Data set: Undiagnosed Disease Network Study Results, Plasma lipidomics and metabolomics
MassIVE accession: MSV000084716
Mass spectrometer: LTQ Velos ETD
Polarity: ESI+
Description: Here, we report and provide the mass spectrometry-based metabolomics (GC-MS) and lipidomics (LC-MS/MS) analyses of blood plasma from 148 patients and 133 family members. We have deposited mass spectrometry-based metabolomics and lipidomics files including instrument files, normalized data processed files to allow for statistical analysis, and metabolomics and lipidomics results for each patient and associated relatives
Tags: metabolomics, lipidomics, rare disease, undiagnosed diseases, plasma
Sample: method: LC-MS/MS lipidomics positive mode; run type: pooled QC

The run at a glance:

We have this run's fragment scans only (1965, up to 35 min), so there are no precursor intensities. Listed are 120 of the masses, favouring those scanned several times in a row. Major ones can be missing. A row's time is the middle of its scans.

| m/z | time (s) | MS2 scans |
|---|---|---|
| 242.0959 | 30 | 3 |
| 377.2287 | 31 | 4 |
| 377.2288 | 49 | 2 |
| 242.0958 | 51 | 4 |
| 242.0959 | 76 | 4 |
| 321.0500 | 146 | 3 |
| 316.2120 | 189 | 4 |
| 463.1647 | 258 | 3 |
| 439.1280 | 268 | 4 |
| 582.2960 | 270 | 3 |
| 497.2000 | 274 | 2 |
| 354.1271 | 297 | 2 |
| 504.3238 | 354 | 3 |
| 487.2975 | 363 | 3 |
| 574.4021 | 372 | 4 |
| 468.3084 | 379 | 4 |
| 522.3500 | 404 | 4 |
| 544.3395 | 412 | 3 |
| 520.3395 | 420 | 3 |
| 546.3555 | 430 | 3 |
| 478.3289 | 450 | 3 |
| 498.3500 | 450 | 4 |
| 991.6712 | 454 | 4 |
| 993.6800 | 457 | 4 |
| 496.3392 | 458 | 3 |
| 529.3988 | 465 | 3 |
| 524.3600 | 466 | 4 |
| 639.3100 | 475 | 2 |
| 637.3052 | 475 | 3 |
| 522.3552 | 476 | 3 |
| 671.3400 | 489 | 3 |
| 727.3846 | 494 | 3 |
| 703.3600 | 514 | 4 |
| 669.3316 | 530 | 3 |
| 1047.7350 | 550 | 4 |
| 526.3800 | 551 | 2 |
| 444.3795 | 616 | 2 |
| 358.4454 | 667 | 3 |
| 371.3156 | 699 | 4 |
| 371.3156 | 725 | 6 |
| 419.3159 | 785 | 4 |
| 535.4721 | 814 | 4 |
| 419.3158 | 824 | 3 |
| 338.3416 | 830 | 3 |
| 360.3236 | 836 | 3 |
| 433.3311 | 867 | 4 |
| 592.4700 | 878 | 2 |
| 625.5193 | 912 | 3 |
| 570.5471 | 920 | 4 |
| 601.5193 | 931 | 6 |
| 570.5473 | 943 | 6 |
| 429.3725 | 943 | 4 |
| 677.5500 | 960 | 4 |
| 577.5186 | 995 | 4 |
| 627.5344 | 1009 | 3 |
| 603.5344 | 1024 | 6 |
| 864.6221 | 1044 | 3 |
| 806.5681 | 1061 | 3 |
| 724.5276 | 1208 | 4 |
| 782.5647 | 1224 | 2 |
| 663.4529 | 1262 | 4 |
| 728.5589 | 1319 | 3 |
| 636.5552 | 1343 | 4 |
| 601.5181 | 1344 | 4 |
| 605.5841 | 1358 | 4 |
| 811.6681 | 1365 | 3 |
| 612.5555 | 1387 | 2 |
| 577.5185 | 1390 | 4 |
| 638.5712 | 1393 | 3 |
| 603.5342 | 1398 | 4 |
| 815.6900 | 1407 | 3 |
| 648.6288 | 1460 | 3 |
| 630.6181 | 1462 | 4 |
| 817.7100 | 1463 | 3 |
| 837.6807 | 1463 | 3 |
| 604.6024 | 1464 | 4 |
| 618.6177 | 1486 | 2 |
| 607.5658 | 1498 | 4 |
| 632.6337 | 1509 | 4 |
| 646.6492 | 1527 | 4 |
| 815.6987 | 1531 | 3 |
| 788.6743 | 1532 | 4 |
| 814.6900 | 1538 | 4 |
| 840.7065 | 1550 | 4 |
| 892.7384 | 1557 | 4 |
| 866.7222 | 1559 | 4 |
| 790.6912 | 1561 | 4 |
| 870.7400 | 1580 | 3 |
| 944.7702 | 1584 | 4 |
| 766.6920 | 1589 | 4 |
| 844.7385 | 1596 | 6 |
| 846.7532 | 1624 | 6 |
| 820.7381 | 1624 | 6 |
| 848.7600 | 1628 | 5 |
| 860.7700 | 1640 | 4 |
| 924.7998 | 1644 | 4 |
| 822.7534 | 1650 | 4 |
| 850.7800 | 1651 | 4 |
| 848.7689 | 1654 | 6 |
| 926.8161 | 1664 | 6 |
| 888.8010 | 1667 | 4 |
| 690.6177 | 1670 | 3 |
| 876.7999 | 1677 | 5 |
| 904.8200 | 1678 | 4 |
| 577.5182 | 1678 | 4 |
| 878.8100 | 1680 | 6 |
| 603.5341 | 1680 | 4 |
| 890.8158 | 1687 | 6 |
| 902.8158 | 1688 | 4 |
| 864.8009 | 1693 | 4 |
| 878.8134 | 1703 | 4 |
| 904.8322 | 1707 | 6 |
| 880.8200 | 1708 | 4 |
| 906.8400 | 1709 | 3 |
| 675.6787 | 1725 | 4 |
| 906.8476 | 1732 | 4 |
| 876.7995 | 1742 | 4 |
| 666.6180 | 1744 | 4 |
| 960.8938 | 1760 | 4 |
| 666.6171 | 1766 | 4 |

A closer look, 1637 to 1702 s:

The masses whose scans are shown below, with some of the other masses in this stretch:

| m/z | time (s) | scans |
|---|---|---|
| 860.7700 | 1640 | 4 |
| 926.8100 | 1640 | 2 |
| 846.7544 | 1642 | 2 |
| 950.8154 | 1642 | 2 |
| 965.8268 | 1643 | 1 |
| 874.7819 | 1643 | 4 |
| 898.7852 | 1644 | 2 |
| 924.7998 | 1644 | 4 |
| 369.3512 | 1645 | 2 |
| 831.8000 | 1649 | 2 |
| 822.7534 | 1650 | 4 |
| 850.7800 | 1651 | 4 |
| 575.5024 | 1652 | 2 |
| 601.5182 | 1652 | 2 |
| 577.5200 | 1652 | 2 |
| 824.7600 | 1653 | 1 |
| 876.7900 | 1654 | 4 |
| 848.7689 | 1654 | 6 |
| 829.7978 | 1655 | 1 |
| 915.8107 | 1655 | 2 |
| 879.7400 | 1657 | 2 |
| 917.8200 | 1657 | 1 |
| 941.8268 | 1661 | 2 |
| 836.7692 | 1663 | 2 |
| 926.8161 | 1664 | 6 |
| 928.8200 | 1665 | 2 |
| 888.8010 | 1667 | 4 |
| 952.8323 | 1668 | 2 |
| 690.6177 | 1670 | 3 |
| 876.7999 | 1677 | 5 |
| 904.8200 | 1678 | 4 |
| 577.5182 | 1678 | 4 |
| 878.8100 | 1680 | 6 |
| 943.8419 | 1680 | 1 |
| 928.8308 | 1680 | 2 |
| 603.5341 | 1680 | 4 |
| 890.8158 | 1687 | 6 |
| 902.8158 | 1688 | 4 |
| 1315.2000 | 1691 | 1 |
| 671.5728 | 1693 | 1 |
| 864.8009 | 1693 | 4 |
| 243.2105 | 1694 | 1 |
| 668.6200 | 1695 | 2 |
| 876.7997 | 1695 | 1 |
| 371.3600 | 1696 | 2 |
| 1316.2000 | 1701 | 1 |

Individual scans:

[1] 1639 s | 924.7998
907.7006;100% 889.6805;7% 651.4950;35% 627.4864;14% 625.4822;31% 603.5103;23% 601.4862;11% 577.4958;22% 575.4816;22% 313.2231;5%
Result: Best ion formula, uncertain: C59H106NO6+. This scan alone may not settle the call. Much of the strong signal is not assigned to this ion.

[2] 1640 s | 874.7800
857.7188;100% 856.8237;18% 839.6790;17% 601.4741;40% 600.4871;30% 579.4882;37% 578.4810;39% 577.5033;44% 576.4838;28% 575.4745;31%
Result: Best ion formula, uncertain: C55H102NO6+. What was isolated is the M+2 isotope of that ion.

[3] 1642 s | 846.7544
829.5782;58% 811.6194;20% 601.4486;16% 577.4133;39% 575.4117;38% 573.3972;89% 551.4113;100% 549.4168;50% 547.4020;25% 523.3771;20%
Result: The ion is C53H100NO6+. This scan alone may not settle the call. Much of the strong signal is not assigned to this ion.

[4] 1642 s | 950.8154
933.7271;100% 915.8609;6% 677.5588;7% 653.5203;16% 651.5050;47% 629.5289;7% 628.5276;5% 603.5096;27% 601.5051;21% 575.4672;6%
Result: Best ion formula, uncertain: C61H108NO6+. Much of the strong signal is not assigned to this ion.

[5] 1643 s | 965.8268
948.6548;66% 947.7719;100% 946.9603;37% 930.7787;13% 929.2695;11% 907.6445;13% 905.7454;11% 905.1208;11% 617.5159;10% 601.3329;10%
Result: Best ion formula, uncertain: C61H109N2O6+. Another ion of the same compound would help confirm this.

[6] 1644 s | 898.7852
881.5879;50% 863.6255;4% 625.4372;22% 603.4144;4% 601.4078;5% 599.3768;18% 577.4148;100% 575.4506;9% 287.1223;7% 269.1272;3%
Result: Best ion formula, uncertain: C57H104NO6+. Much of the strong signal is not assigned to this ion.

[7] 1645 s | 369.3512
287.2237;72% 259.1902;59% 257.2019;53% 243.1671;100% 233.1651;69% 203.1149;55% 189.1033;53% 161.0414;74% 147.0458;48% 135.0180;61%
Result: The ion is C27H45+. This scan alone may not settle the call. Much of the strong signal is not assigned to this ion.

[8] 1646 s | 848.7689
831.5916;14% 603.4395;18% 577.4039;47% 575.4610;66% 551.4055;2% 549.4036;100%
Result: Best ion formula, uncertain: C53H102NO6+. Much of the strong signal is not assigned to this ion.

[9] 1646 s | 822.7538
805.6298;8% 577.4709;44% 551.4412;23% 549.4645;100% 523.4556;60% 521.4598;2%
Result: Best ion formula, uncertain: C51H100NO6+. This scan alone may not settle the call. Much of the strong signal is not assigned to this ion.

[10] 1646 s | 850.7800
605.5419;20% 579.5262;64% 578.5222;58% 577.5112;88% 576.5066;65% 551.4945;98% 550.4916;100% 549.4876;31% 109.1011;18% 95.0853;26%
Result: Best ion formula, uncertain: C53H102NO6+. What was isolated is the M+2 isotope of that ion.

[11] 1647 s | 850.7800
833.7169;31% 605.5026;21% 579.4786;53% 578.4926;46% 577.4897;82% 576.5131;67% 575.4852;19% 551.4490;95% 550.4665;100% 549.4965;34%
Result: Best ion formula, uncertain: C53H102NO6+. What was isolated is the M+2 isotope of that ion.

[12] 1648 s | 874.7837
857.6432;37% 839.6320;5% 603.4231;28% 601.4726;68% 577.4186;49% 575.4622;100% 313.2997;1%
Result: Best ion formula, uncertain: C55H104NO6+. This scan alone may not settle the call. Much of the strong signal is not assigned to this ion.

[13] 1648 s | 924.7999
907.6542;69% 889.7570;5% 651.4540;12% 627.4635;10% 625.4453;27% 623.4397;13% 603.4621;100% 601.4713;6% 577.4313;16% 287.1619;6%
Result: The ion is C59H106NO6+. This scan alone may not settle the call. Much of the strong signal is not assigned to this ion.

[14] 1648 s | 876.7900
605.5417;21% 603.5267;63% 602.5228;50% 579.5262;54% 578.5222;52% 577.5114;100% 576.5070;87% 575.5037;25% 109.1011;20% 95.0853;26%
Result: Best ion formula, uncertain: C55H104NO6+. What was isolated is the M+2 isotope of that ion.

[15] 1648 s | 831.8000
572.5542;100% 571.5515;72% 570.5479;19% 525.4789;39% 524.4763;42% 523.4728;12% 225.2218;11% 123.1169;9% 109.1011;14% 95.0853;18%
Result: Low-mass fragments fit 123.1169 C9H15+, 109.1011 C8H13+, 95.0853 C7H11+.

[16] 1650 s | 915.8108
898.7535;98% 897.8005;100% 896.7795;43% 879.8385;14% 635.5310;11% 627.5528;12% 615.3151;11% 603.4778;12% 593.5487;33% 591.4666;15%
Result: The ion is C57H107N2O6+. Another ion of the same compound would help confirm this.

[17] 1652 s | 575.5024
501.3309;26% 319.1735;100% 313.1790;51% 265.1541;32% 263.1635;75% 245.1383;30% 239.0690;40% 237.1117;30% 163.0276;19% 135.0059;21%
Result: The ion is C37H67O4+. This scan alone may not settle the call. Much of the strong signal is not assigned to this ion.

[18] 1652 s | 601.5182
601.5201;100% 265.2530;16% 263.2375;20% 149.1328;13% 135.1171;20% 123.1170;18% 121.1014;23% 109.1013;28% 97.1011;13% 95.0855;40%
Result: Best ion formula, uncertain: C39H69O4+. Confidence 0.85.
Annotated peaks:
95.0855 C7H11+
97.1011 C7H13+
109.1013 C8H13+
121.1014 C9H13+
123.1170 C9H15+
135.1171 C10H15+
149.1328 C11H17+
263.2375 C18H31O+
265.2530 C18H33O+
601.5201 C39H69O4+ (precursor)

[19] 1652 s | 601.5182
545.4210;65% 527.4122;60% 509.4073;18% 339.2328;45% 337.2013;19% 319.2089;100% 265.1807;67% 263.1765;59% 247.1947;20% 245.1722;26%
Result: Best ion formula, uncertain: C39H69O4+. This scan alone may not settle the call. Much of the strong signal is not assigned to this ion.

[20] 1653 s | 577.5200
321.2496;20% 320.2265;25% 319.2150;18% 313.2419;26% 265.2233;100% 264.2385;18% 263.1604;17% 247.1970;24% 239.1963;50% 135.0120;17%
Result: The ion is C37H69O4+. This scan alone may not settle the call. Much of the strong signal is not assigned to this ion.

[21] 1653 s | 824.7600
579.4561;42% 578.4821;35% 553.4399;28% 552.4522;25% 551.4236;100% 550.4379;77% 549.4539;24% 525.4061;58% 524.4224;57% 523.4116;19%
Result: Best ion formula, uncertain: C51H100NO6+. What was isolated is the M+2 isotope of that ion.

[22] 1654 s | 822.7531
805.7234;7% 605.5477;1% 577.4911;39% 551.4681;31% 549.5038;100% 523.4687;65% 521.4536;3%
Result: Best ion formula, uncertain: C51H100NO6+.

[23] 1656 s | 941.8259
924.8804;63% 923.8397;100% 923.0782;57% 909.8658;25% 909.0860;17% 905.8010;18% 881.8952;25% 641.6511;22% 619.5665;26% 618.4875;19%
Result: The ion is C59H109N2O6+. Another ion of the same compound would help confirm this.

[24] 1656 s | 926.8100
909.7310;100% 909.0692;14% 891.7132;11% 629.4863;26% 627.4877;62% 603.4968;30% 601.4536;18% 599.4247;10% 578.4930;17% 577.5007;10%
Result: Best ion formula, uncertain: C59H106NO6+. What was isolated is the M+2 isotope of that ion.

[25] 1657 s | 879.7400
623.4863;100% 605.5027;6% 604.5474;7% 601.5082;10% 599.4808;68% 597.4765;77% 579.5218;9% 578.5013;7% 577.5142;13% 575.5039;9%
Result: The ion is C55H100NaO6+. This scan alone may not settle the call. Much of the strong signal is not assigned to this ion.

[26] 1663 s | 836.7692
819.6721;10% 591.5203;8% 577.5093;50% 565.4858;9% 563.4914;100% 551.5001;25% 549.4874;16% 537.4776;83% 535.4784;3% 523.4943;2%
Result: The ion is C52H102NO6+.

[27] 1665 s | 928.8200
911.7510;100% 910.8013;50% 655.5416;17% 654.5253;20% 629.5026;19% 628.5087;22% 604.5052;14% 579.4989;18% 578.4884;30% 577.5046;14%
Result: Best ion formula, uncertain: C59H108NO6+. What was isolated is the M+2 isotope of that ion. Confidence 0.81.

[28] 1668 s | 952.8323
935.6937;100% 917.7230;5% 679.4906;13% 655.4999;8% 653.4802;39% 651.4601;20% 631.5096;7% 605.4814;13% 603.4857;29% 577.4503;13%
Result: Best ion formula, uncertain: C61H110NO6+. Much of the strong signal is not assigned to this ion.

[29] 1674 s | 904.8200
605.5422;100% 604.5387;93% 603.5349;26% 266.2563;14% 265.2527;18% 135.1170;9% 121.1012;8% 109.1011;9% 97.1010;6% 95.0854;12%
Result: Best ion formula, uncertain: C57H108NO6+. What was isolated is the M+2 isotope of that ion.

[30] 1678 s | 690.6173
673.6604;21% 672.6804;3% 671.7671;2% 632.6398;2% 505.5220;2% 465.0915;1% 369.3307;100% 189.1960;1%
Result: Best ion formula, uncertain: C47H80NO2+. This scan alone may not settle the call. Much of the strong signal is not assigned to this ion.

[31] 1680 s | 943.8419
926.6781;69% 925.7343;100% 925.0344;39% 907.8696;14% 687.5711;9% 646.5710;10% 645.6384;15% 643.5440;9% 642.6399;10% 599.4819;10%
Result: Best ion formula, uncertain: C59H111N2O6+. Another ion of the same compound would help confirm this. Much of the strong signal is not assigned to this ion.

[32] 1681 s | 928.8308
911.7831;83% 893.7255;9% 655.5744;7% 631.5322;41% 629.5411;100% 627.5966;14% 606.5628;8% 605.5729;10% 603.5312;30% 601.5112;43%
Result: The ion is C59H110NO6+.

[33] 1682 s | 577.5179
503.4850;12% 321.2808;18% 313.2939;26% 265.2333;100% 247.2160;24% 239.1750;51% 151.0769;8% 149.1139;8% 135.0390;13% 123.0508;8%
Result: The ion is C37H69O4+. This scan alone may not settle the call. Much of the strong signal is not assigned to this ion.

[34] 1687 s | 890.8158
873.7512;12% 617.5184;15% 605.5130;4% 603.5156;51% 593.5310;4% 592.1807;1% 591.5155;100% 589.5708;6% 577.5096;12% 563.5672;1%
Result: The ion is C56H108NO6+. Much of the strong signal is not assigned to this ion.

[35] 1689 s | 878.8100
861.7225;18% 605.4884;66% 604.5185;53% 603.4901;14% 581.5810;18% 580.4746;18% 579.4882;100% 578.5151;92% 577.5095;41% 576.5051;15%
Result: Best ion formula, uncertain: C55H106NO6+. What was isolated is the M+2 isotope of that ion.

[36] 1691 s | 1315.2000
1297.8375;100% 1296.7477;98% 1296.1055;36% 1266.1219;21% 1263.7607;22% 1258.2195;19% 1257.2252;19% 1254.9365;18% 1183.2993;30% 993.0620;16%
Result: The ion is C90H156NO4+. Another ion of the same compound would help confirm this. Much of the strong signal is not assigned to this ion.

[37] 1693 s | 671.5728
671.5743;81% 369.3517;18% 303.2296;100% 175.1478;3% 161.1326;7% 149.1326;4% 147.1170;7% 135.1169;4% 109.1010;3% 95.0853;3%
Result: A weak lead: CE 18:2, C45H76O2, [M+Na]+. Confidence 0.58.
Annotated peaks:
135.1169 C10H15+
147.1170 C11H15+
161.1326 C12H17+
303.2296 C18H32NaO2+
369.3517 C27H45+
671.5743 C45H76NaO2+ (precursor)

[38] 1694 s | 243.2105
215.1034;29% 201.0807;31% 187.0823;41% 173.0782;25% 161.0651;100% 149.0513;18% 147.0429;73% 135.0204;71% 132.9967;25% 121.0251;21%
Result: The ion is C18H27+. This scan alone may not settle the call. Much of the strong signal is not assigned to this ion.

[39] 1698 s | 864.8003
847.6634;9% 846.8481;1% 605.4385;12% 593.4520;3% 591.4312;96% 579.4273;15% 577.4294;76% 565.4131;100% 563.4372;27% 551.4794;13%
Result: The ion is C54H106NO6+. This scan alone may not settle the call. Much of the strong signal is not assigned to this ion.

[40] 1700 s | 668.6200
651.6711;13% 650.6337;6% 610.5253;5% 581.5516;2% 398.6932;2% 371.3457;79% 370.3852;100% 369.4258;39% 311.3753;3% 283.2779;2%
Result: Best ion formula, uncertain: C41H82NO5+. This scan alone may not settle the call. Much of the strong signal is not assigned to this ion.

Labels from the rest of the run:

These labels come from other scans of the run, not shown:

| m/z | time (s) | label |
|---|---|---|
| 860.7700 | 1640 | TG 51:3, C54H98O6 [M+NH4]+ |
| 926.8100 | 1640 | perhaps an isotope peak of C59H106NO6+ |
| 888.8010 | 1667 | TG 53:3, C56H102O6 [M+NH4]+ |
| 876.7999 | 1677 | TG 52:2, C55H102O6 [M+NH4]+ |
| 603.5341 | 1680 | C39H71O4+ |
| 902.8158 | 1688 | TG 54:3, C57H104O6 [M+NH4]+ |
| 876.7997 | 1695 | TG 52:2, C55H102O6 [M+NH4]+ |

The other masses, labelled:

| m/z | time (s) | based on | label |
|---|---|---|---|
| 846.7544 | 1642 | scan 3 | probably C53H100NO6+ (the spectrum may be mixed) |
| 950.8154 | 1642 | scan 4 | tentatively C61H108NO6+ (the spectrum may be mixed) |
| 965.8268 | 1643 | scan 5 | tentatively C61H109N2O6+ |
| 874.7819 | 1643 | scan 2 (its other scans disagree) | perhaps an isotope peak of C55H102NO6+ |
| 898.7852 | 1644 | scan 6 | tentatively C57H104NO6+ (the spectrum may be mixed) |
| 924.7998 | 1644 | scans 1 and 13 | tentatively C59H106NO6+ (the spectrum may be mixed) |
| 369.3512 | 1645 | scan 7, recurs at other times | probably C27H45+ (the spectrum may be mixed) (perhaps background, or a peak's tail) |
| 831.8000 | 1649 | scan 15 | no label |
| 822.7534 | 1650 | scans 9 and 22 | tentatively C51H100NO6+ (the spectrum may be mixed) |
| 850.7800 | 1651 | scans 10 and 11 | perhaps an isotope peak of C53H102NO6+ |
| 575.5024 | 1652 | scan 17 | probably C37H67O4+ (the spectrum may be mixed) |
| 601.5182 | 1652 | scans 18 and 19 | tentatively C39H69O4+ |
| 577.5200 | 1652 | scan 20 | probably C37H69O4+ (the spectrum may be mixed) |
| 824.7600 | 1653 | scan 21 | perhaps an isotope peak of C51H100NO6+ |
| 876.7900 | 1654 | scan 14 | perhaps an isotope peak of C55H104NO6+ |
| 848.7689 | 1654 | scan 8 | tentatively C53H102NO6+ (the spectrum may be mixed) |
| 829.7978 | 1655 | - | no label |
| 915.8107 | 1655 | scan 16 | probably C57H107N2O6+ |
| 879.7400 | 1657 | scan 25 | probably C55H100NaO6+ (the spectrum may be mixed) |
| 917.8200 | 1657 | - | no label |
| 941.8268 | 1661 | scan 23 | probably C59H109N2O6+ |
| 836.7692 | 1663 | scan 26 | probably C52H102NO6+ |
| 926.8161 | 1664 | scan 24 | perhaps an isotope peak of C59H106NO6+ |
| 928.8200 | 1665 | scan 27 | perhaps an isotope peak of C59H108NO6+ |
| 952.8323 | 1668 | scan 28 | tentatively C61H110NO6+ (the spectrum may be mixed) |
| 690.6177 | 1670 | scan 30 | tentatively C47H80NO2+ (the spectrum may be mixed) |
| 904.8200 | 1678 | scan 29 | perhaps an isotope peak of C57H108NO6+ |
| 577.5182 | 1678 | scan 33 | probably C37H69O4+ (the spectrum may be mixed) |
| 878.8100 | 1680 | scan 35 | perhaps an isotope peak of C55H106NO6+ |
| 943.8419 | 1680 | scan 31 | tentatively C59H111N2O6+ (the spectrum may be mixed) |
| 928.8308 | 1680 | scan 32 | probably C59H110NO6+ |
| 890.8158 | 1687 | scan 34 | probably C56H108NO6+ (the spectrum may be mixed) |
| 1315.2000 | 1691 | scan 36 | probably C90H156NO4+ (the spectrum may be mixed) |
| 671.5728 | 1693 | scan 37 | tentatively CE 18:2, C45H76O2 [M+Na]+ |
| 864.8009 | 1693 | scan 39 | probably C54H106NO6+ (the spectrum may be mixed) |
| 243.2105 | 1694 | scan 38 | probably C18H27+ (the spectrum may be mixed) |
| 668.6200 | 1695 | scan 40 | tentatively C41H82NO5+ (the spectrum may be mixed) |
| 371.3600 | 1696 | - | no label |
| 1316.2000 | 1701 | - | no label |